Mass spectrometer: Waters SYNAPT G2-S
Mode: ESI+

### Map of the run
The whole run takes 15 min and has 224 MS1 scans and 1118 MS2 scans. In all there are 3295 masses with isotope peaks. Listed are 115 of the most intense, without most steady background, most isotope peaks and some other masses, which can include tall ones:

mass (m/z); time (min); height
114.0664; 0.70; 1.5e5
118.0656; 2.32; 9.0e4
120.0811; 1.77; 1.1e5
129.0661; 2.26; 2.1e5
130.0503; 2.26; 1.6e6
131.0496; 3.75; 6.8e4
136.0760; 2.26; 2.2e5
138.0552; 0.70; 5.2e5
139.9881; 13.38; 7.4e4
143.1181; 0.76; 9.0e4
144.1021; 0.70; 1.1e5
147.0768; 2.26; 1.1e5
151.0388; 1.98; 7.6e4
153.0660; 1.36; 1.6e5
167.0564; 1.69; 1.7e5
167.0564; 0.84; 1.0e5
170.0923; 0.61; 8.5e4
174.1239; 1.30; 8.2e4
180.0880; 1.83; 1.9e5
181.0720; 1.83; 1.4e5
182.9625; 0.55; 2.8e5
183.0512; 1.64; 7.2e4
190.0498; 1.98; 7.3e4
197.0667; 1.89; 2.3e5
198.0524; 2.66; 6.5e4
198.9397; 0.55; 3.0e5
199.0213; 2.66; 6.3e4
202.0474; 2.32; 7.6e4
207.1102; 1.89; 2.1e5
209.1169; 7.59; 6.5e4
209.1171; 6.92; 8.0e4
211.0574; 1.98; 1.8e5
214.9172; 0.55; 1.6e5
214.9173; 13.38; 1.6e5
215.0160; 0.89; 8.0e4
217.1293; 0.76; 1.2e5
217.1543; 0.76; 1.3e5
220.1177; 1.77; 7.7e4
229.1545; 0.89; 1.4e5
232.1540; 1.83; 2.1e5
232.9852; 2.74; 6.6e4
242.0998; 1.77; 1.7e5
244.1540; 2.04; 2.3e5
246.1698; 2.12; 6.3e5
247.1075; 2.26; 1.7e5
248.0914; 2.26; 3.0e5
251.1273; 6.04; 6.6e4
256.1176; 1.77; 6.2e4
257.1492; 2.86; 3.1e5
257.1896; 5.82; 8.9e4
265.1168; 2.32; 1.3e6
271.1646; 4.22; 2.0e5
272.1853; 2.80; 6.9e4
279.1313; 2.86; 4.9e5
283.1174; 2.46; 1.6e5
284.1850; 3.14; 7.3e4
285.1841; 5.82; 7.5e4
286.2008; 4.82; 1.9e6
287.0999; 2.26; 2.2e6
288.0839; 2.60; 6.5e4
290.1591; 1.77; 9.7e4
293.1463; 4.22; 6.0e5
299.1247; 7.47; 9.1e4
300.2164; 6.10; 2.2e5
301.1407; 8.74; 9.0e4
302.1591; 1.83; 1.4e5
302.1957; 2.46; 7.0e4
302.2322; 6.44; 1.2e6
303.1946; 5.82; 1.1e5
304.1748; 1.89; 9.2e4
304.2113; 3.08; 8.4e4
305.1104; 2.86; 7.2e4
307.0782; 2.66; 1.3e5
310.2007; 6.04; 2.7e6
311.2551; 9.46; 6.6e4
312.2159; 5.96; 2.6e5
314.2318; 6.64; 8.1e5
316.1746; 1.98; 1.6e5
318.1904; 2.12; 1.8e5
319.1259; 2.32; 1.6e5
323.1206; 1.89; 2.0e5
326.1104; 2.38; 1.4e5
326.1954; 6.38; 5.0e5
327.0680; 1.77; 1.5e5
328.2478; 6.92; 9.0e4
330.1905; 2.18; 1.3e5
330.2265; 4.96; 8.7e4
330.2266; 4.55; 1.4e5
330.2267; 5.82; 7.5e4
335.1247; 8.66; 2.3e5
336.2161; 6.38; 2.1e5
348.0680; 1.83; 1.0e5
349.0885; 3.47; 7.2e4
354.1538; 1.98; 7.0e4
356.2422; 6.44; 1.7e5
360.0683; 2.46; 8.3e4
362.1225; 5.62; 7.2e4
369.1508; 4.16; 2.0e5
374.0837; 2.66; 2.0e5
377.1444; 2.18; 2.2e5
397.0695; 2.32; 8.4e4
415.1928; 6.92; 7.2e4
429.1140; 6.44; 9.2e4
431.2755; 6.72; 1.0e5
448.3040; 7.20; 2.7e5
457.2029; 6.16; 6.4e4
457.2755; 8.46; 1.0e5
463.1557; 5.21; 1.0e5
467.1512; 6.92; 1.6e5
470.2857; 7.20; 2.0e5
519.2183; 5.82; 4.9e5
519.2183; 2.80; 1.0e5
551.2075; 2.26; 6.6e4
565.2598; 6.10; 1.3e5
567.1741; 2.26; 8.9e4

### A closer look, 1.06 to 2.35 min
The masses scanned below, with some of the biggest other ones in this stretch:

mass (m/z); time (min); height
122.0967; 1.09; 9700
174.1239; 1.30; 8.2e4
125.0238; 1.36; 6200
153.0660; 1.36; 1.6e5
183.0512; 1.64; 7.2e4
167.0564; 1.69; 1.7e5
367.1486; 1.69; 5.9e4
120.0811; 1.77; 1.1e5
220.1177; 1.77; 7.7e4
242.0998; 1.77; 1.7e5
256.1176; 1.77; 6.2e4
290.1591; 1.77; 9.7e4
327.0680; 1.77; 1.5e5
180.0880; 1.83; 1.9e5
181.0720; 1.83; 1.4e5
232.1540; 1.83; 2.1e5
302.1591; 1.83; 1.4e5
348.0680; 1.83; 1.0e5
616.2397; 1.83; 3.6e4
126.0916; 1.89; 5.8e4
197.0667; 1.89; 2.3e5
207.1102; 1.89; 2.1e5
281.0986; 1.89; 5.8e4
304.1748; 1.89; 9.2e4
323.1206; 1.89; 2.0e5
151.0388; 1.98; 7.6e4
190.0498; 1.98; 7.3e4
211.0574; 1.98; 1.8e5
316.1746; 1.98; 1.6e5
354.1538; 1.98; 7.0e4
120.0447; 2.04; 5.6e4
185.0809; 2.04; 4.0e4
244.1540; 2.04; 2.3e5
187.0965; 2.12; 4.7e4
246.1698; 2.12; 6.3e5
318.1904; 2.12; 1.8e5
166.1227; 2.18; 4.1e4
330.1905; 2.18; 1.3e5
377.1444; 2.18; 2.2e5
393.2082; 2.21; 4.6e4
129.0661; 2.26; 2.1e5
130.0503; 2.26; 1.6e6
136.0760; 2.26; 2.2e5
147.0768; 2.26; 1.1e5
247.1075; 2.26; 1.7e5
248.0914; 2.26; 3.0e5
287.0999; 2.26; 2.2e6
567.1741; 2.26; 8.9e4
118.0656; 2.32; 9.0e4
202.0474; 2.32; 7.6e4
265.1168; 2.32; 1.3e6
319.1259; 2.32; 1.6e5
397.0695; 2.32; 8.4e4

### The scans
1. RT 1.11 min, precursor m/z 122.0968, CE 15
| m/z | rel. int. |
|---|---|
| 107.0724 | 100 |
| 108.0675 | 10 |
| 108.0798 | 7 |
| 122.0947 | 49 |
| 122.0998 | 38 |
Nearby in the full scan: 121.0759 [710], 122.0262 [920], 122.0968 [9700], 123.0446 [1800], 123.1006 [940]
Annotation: C8H12N+; most likely C8H11N as [M+H]+. No structure assigned. Estimated probability 0.97.
Peak assignments:
- m/z 108.0798 C7H10N+
Possible structures for C8H11N [M+H]+ (probability):
- N,N-Dimethylaniline, CN(C)c1ccccc1, p=0.30
- N,4-dimethylaniline, CNc1ccc(C)cc1, p=0.06
- N,3-dimethylaniline, CNc1cccc(C)c1, p=0.03
- N,2-dimethylaniline, CNc1ccccc1C, p=0.03
- something else, p=0.58

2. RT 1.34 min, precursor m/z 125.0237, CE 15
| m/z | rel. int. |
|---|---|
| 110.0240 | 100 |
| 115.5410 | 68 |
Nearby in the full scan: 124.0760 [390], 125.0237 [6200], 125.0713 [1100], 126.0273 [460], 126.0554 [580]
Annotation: Tentative composition C6H5O3+. May be an in-source fragment. Much of the strong signal is not assigned to this ion.

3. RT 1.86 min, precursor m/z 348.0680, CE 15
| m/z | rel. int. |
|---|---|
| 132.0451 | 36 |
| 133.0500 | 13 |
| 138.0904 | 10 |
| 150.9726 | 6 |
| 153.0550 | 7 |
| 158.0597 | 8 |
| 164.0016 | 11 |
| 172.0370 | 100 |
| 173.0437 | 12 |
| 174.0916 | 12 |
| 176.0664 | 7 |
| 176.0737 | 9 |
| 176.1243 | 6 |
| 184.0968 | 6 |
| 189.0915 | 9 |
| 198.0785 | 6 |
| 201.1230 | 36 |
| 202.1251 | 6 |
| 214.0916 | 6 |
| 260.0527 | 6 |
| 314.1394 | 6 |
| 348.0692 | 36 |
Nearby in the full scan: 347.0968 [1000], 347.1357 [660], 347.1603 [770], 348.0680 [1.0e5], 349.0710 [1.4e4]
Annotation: C14H15NNaO8+; most likely C14H15NO8 as [M+Na]+. No structure assigned. This scan alone may not settle the call. Estimated probability 0.72.
Peak assignments:
- m/z 132.0451 C8H6NO+
- m/z 153.0550 C8H9O3+
- m/z 158.0597 C10H8NO+
- m/z 172.0370 C8H7NNaO2+
- m/z 174.0916 C11H12NO+
- m/z 189.0915 C12H13O2+
- m/z 260.0527 C11H11NNaO5+
- m/z 348.0692 C14H15NNaO8+ precursor

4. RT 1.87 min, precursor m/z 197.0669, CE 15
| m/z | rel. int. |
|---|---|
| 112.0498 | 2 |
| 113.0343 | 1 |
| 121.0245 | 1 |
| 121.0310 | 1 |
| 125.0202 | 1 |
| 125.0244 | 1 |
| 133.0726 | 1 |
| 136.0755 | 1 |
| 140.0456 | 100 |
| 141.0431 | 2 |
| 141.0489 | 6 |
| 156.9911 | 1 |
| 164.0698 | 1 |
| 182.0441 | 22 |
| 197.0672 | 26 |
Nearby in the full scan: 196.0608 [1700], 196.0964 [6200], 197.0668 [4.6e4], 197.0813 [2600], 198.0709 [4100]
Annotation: [M+H]+ of C7H8N4O3; best candidate, uncertain: 1,7-dimethyluric acid, Cn1c(=O)[nH]c2[nH]c(=O)n(C)c2c1=O. Estimated probability 0.59. Likely class: Imidazopyrimidines.
Peak assignments:
- m/z 140.0456 C5H6N3O2+
- m/z 197.0672 C7H9N4O3+ precursor
Possible structures for C7H8N4O3 [M+H]+ (probability):
- 1,7-dimethyluric acid, Cn1c(=O)[nH]c2[nH]c(=O)n(C)c2c1=O, p=0.59
- 6,8-dihydroxy-3,7-dimethylpurin-2-one, Cn1c(=O)[nH]c(=O)c2c1[nH]c(=O)n2C, p=0.03
- something else, p=0.38

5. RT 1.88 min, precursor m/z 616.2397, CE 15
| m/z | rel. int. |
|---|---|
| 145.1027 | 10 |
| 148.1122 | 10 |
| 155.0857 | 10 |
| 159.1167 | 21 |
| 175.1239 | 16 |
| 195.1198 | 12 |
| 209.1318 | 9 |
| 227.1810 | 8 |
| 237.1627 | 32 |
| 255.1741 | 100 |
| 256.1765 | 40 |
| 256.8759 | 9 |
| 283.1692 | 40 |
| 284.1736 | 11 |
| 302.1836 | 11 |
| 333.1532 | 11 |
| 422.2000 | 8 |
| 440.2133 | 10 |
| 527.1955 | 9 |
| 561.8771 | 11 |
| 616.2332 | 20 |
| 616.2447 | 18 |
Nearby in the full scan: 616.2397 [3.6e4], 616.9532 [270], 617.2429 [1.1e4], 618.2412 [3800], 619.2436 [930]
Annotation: Low-mass fragments fit 159.1167 C12H15+, 155.0857 C12H11+, 148.1122 C10H14N+.

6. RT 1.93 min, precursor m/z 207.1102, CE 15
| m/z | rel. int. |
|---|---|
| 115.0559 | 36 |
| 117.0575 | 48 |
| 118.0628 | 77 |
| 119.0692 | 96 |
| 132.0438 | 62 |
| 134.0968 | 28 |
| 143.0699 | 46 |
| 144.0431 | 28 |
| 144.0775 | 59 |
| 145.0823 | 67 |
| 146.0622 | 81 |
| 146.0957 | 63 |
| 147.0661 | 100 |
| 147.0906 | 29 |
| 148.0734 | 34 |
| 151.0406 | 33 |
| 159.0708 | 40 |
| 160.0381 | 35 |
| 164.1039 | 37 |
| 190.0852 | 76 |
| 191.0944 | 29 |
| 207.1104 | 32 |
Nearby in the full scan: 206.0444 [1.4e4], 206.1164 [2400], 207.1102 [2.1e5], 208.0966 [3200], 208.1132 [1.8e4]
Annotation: Ion formula C9H16N2NaO2+; adduct and structure open. This ion alone may not settle the call.

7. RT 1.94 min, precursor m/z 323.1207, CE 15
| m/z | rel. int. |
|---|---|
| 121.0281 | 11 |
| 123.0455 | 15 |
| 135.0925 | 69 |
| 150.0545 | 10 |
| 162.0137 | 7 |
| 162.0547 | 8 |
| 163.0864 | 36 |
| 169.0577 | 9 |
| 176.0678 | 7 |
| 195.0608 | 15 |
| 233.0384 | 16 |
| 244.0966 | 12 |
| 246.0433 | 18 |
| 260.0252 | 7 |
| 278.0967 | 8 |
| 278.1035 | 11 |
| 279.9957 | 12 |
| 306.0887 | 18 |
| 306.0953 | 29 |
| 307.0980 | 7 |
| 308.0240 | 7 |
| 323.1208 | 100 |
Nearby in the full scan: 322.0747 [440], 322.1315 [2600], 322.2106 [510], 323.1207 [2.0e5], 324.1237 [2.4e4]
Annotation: Tentative composition C13H20N2NaO6+. The call may need more than this one scan. Estimated probability 0.78.
Peak assignments:
- m/z 121.0281 C7H5O2+
- m/z 123.0455 C7H7O2+
- m/z 135.0925 C8H11N2+
- m/z 150.0545 C8H8NO2+
- m/z 162.0547 C9H8NO2+
- m/z 163.0864 C9H11N2O+
- m/z 169.0577 C5H10N2NaO3+
- m/z 176.0678 C8H11NNaO2+
- m/z 195.0608 C5H11N2O6+
- m/z 244.0966 C12H15NNaO3+
- m/z 306.0953 C13H17NNaO6+
- m/z 323.1208 C13H20N2NaO6+ precursor

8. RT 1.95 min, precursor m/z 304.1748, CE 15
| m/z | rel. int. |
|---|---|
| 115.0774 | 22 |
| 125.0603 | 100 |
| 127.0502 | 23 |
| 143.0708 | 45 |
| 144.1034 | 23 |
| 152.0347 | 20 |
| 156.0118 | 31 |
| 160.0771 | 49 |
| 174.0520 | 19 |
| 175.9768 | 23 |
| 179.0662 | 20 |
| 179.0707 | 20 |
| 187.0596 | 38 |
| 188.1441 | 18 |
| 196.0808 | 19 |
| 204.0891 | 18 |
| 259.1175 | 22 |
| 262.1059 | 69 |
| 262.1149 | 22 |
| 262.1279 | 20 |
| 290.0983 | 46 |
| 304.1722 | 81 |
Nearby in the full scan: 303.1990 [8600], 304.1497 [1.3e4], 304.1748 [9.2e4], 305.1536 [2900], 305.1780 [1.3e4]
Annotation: Precursor loses C3H6 to 262.1279, C2H7N to 259.1175. Low-mass fragments fit 144.1034 C7H14NO2+.

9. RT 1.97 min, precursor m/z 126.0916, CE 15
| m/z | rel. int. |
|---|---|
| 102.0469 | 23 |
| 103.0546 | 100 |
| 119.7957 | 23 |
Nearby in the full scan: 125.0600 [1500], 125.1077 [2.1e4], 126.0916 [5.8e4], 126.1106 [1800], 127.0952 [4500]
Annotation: Tentative composition C7H12NO+. This scan alone may not settle the call. Much of the strong signal is not assigned to this ion.

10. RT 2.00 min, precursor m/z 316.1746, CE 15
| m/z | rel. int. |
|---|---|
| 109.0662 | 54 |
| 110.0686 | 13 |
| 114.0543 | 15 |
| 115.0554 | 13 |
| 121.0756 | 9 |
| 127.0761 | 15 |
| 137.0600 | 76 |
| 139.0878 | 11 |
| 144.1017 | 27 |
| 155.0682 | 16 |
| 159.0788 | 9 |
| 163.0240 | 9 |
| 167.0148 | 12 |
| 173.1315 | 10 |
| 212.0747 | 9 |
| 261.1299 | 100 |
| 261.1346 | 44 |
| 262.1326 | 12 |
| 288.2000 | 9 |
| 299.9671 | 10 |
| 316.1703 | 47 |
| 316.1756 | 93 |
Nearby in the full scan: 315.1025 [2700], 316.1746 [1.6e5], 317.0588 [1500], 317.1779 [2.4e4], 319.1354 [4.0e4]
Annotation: Ion formula C15H26NO6+; adduct and structure open. This scan alone may not settle the call. Estimated probability 0.95.
Peak assignments:
- m/z 109.0662 C7H9O+
- m/z 114.0543 C5H8NO2+
- m/z 115.0554 C9H7+
- m/z 127.0761 C7H11O2+
- m/z 137.0600 C8H9O2+
- m/z 144.1017 C7H14NO2+
- m/z 163.0240 C5H7O6+
- m/z 173.1315 C13H17+
- m/z 261.1346 C12H21O6+
- m/z 316.1756 C15H26NO6+ precursor

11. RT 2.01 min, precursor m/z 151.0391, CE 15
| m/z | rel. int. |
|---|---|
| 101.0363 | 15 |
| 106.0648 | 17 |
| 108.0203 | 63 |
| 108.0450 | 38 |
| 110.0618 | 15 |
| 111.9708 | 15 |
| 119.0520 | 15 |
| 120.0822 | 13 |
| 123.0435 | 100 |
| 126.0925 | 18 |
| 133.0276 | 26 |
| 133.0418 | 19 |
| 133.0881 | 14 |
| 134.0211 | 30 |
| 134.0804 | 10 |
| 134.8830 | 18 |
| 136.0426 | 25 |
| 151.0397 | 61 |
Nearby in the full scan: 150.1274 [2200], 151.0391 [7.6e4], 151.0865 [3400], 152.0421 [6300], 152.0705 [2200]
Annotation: Precursor loses H2O to 133.0276, CO to 123.0435.

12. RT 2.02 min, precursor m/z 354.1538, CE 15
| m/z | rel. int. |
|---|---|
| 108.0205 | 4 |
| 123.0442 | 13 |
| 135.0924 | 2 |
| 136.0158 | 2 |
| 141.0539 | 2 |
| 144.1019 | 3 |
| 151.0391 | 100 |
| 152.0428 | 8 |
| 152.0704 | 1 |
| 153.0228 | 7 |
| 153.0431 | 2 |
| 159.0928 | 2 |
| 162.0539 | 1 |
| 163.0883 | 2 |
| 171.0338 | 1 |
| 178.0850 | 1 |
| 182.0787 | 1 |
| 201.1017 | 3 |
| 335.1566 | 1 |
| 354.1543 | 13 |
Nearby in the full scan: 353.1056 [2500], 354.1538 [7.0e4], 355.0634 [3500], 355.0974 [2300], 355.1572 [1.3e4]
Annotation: Tentative composition C17H24NO7+. Estimated probability 0.87.
Peak assignments:
- m/z 123.0442 C7H7O2+
- m/z 151.0391 C8H7O3+
- m/z 354.1543 C17H24NO7+ precursor

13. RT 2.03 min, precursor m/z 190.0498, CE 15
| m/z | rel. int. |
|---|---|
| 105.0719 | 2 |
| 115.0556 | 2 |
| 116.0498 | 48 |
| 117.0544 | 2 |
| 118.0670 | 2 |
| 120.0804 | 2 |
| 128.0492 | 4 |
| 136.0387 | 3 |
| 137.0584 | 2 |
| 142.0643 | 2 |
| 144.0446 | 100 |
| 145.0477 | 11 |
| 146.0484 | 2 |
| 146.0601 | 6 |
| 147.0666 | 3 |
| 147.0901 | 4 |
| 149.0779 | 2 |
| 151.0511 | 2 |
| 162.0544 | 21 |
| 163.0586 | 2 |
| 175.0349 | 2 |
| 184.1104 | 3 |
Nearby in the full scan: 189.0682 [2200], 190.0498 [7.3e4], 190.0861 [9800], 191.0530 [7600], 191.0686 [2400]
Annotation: [M+H]+ of C10H7NO3, probably Kynurenic acid, O=C(O)c1cc(=O)c2ccccc2[nH]1. Estimated probability 0.83. Likely class: Quinolines and derivatives. This scan alone may not settle the call.
Peak assignments:
- m/z 116.0498 C8H6N+
- m/z 144.0446 C9H6NO+
- m/z 146.0601 C9H8NO+
- m/z 162.0544 C9H8NO2+
Possible structures for C10H7NO3 [M+H]+ (probability):
- Kynurenic acid, O=C(O)c1cc(=O)c2ccccc2[nH]1, p=0.83
- something else, p=0.17

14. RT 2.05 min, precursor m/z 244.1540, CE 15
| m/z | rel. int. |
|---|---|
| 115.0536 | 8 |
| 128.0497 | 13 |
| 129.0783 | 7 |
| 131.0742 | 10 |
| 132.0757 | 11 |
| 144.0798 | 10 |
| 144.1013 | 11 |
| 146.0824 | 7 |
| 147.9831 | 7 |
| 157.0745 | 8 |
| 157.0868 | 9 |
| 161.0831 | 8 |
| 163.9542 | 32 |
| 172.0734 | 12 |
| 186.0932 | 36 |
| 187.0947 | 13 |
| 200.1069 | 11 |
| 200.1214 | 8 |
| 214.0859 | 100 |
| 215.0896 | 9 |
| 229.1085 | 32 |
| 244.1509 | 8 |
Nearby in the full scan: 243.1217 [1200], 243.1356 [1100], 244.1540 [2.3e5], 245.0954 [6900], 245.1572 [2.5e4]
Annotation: Tentative composition C12H22NO4+. This scan alone may not settle the call. Much of the strong signal is not assigned to this ion.

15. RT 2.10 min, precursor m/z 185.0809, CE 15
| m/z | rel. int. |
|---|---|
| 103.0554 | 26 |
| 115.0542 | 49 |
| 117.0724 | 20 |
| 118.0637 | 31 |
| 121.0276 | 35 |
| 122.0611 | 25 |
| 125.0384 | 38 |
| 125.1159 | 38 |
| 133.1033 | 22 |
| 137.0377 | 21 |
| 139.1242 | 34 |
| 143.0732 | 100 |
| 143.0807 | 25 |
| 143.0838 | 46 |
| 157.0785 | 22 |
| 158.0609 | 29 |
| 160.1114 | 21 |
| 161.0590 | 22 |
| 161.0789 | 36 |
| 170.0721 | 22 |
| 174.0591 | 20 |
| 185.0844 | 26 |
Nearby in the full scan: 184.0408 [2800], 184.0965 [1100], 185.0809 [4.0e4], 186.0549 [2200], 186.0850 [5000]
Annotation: Low-mass fragments fit 122.0611 C7H8NO+.

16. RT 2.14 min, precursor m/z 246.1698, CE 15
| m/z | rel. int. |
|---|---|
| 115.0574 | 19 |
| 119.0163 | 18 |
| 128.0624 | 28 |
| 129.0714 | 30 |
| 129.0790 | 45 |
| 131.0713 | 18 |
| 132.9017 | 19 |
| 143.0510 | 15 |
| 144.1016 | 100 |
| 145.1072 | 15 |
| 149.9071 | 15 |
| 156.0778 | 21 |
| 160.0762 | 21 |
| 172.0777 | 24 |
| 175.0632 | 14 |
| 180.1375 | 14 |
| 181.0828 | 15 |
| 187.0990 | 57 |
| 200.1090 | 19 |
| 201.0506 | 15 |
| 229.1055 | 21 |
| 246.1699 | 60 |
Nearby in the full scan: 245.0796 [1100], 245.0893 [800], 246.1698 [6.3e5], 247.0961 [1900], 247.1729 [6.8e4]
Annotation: Tentative composition C12H24NO4+. Much of the strong signal is not assigned to this ion.

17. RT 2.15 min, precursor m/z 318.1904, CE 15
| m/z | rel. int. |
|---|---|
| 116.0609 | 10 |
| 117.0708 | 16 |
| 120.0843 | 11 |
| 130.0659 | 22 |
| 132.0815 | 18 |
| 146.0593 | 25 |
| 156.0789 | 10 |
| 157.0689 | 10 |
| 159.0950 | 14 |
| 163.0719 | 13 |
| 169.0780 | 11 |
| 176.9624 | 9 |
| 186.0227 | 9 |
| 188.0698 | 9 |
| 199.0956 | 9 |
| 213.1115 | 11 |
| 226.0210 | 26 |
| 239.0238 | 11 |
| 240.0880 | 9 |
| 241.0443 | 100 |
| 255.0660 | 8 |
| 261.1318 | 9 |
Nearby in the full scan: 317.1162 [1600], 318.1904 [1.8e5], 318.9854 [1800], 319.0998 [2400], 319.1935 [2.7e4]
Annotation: Ion formula C15H28NO6+; adduct and structure open. This scan alone may not settle the call. Much of the strong signal is not assigned to this ion.

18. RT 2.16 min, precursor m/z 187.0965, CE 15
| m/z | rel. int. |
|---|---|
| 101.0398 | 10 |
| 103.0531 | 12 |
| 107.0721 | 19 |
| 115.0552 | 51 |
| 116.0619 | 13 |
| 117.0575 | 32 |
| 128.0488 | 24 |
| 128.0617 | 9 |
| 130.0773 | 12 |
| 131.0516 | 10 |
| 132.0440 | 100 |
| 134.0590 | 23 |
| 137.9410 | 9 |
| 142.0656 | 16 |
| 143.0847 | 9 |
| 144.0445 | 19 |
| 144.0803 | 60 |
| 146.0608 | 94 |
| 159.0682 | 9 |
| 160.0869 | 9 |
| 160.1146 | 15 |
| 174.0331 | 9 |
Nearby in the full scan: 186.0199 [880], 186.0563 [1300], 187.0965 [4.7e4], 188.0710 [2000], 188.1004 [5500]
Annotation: Tentative composition C9H15O4+. May be an in-source fragment. Much of the strong signal is not assigned to this ion.

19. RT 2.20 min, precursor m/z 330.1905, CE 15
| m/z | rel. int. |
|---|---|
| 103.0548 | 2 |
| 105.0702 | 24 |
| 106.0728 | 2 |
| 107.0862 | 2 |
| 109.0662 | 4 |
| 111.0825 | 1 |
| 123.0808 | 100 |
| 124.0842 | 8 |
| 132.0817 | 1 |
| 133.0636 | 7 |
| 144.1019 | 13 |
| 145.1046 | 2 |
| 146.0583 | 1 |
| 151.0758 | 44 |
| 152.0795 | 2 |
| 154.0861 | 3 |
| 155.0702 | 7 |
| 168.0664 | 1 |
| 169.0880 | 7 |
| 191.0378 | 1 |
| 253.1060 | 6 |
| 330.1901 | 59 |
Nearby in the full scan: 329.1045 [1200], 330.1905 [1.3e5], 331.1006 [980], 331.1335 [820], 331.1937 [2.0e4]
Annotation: Tentatively the lipid CAR 9:2;O2 (C16H27NO6, [M+H]+). Estimated probability 0.58.
Peak assignments:
- m/z 105.0702 C8H9+
- m/z 123.0808 C8H11O+
- m/z 133.0636 C9H9O+
- m/z 144.1019 C7H14NO2+
- m/z 151.0758 C9H11O2+
- m/z 155.0702 C8H11O3+
- m/z 253.1060 C13H17O5+
- m/z 330.1901 C16H28NO6+ precursor

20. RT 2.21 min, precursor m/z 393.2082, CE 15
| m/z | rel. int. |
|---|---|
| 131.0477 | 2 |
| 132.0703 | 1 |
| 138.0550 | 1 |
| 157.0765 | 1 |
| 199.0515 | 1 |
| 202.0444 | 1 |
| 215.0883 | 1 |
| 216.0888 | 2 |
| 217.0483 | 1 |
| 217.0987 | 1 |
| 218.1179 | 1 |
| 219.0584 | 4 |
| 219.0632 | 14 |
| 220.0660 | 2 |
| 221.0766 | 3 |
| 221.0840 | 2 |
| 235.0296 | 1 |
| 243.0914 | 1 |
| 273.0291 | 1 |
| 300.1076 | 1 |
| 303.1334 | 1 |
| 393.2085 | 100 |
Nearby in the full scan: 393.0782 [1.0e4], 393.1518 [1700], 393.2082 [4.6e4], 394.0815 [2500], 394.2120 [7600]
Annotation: Tentative composition C16H34NaO9+. This ion alone may not settle the call.

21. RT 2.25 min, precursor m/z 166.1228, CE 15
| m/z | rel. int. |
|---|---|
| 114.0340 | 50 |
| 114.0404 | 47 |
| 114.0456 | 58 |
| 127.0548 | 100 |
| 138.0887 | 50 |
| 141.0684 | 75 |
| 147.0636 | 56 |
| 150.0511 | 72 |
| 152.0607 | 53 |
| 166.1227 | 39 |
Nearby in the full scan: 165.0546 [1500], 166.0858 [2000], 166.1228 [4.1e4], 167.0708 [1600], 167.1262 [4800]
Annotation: Tentative composition C10H16NO+. Much of the strong signal is not assigned to this ion.

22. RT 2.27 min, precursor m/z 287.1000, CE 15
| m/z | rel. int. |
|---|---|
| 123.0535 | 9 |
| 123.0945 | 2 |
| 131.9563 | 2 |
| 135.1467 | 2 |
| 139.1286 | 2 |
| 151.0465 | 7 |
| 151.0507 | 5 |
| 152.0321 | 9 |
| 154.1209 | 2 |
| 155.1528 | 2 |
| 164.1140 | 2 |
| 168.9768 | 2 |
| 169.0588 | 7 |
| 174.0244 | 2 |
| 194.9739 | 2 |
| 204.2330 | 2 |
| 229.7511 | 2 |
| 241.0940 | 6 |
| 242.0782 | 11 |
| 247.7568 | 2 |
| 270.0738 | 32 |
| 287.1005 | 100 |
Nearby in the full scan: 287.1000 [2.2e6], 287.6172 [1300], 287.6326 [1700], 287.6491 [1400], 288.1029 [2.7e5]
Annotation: [M+Na]+ of C13H16N2O4; best candidate, uncertain: Phenylacetylglutamine, NC(=O)CCC(NC(=O)Cc1ccccc1)C(=O)O. Estimated probability 0.57.
Peak assignments:
- m/z 123.0535 C4H8N2NaO+
- m/z 152.0321 C5H7NNaO3+
- m/z 169.0588 C5H10N2NaO3+
- m/z 241.0940 C12H14N2NaO2+
- m/z 242.0782 C12H13NNaO3+
- m/z 270.0738 C13H13NNaO4+
- m/z 287.1005 C13H16N2NaO4+ precursor
Possible structures for C13H16N2O4 [M+Na]+ (probability):
- Phenylacetylglutamine, NC(=O)CCC(NC(=O)Cc1ccccc1)C(=O)O, p=0.57
- something else, p=0.43

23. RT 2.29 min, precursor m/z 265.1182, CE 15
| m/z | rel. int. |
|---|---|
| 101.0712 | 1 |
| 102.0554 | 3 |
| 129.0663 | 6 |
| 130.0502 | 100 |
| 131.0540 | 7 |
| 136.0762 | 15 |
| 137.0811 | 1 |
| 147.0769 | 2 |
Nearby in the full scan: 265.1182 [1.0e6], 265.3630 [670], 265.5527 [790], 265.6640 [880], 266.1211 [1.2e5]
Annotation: Comes out with scan 22, and the two masses fit one molecule, C13H16N2O4, as [M+Na]+ there and [M+H]+ here. Phenylacetylglutamine, NC(=O)CCC(NC(=O)Cc1ccccc1)C(=O)O; C13H16N2O4, [M+H]+. No standard was run. Estimated probability 0.94.
Peak assignments:
- m/z 129.0663 C5H9N2O2+
- m/z 130.0502 C5H8NO3+
- m/z 136.0762 C8H10NO+
Possible structures for C13H16N2O4 [M+H]+ (probability):
- Phenylacetylglutamine, NC(=O)CCC(NC(=O)Cc1ccccc1)C(=O)O, p=0.94
- something else, p=0.06

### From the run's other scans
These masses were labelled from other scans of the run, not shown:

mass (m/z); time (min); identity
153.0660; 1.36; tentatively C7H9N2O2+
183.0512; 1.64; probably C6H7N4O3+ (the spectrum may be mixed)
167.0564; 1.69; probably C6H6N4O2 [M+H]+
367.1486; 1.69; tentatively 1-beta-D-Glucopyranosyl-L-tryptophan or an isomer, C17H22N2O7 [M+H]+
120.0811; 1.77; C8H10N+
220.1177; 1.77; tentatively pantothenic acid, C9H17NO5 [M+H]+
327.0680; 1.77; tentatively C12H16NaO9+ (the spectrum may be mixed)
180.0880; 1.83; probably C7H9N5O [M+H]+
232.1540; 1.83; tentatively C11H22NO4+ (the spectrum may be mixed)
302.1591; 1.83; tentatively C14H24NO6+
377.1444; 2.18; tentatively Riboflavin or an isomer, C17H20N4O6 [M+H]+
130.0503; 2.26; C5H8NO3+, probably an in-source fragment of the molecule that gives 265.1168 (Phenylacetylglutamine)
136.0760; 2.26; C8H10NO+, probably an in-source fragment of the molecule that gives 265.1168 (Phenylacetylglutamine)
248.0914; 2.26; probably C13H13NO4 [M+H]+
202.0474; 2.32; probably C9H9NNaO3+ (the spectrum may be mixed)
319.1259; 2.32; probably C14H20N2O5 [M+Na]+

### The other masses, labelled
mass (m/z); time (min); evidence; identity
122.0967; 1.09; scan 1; probably C8H11N [M+H]+
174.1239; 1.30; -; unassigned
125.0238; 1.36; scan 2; tentatively C6H5O3+ (the spectrum may be mixed)
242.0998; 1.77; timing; probably [M+Na]+ of the molecule that gives 220.1177 (tentatively pantothenic acid)
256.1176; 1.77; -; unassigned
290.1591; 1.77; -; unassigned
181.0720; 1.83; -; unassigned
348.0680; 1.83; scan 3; probably C14H15NO8 [M+Na]+
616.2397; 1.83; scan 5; unassigned
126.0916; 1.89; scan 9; tentatively C7H12NO+ (the spectrum may be mixed)
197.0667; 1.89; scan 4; tentatively 1,7-dimethyluric acid, C7H8N4O3 [M+H]+
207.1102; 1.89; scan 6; probably C9H16N2NaO2+
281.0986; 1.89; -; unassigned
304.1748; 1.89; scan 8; unassigned
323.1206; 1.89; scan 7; tentatively C13H20N2NaO6+
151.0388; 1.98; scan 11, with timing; probably an in-source fragment of the molecule that gives 354.1538 (tentatively C17H24NO7+)
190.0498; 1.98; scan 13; likely Kynurenic acid, C10H7NO3 [M+H]+
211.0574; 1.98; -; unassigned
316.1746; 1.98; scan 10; probably C15H26NO6+
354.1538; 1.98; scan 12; tentatively C17H24NO7+
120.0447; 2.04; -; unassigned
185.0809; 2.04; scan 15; unassigned
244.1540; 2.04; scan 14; tentatively C12H22NO4+ (the spectrum may be mixed)
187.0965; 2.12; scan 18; tentatively C9H15O4+ (the spectrum may be mixed)
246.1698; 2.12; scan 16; tentatively C12H24NO4+ (the spectrum may be mixed)
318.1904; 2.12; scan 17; probably C15H28NO6+ (the spectrum may be mixed)
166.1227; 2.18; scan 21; tentatively C10H16NO+ (the spectrum may be mixed)
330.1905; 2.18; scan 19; tentatively CAR 9:2;O2, C16H27NO6 [M+H]+
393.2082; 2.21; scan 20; tentatively C16H34NaO9+
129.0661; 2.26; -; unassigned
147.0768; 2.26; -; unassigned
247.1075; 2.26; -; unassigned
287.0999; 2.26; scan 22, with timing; probably [M+Na]+ of the molecule that gives 265.1168 (Phenylacetylglutamine)
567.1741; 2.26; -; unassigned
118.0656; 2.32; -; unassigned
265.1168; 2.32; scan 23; Phenylacetylglutamine, C13H16N2O4 [M+H]+
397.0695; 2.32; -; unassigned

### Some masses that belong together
- At 1.77 min, 2 masses probably come from one molecule, tentatively pantothenic acid (C9H17NO5): 220.1177 [M+H]+ and 242.0998 [M+Na]+.
- At 2.32 min, 4 masses probably come from one molecule, Phenylacetylglutamine (C13H16N2O4): 265.1168 [M+H]+, 287.0999 [M+Na]+, 130.0503 fragment and 136.0760 fragment.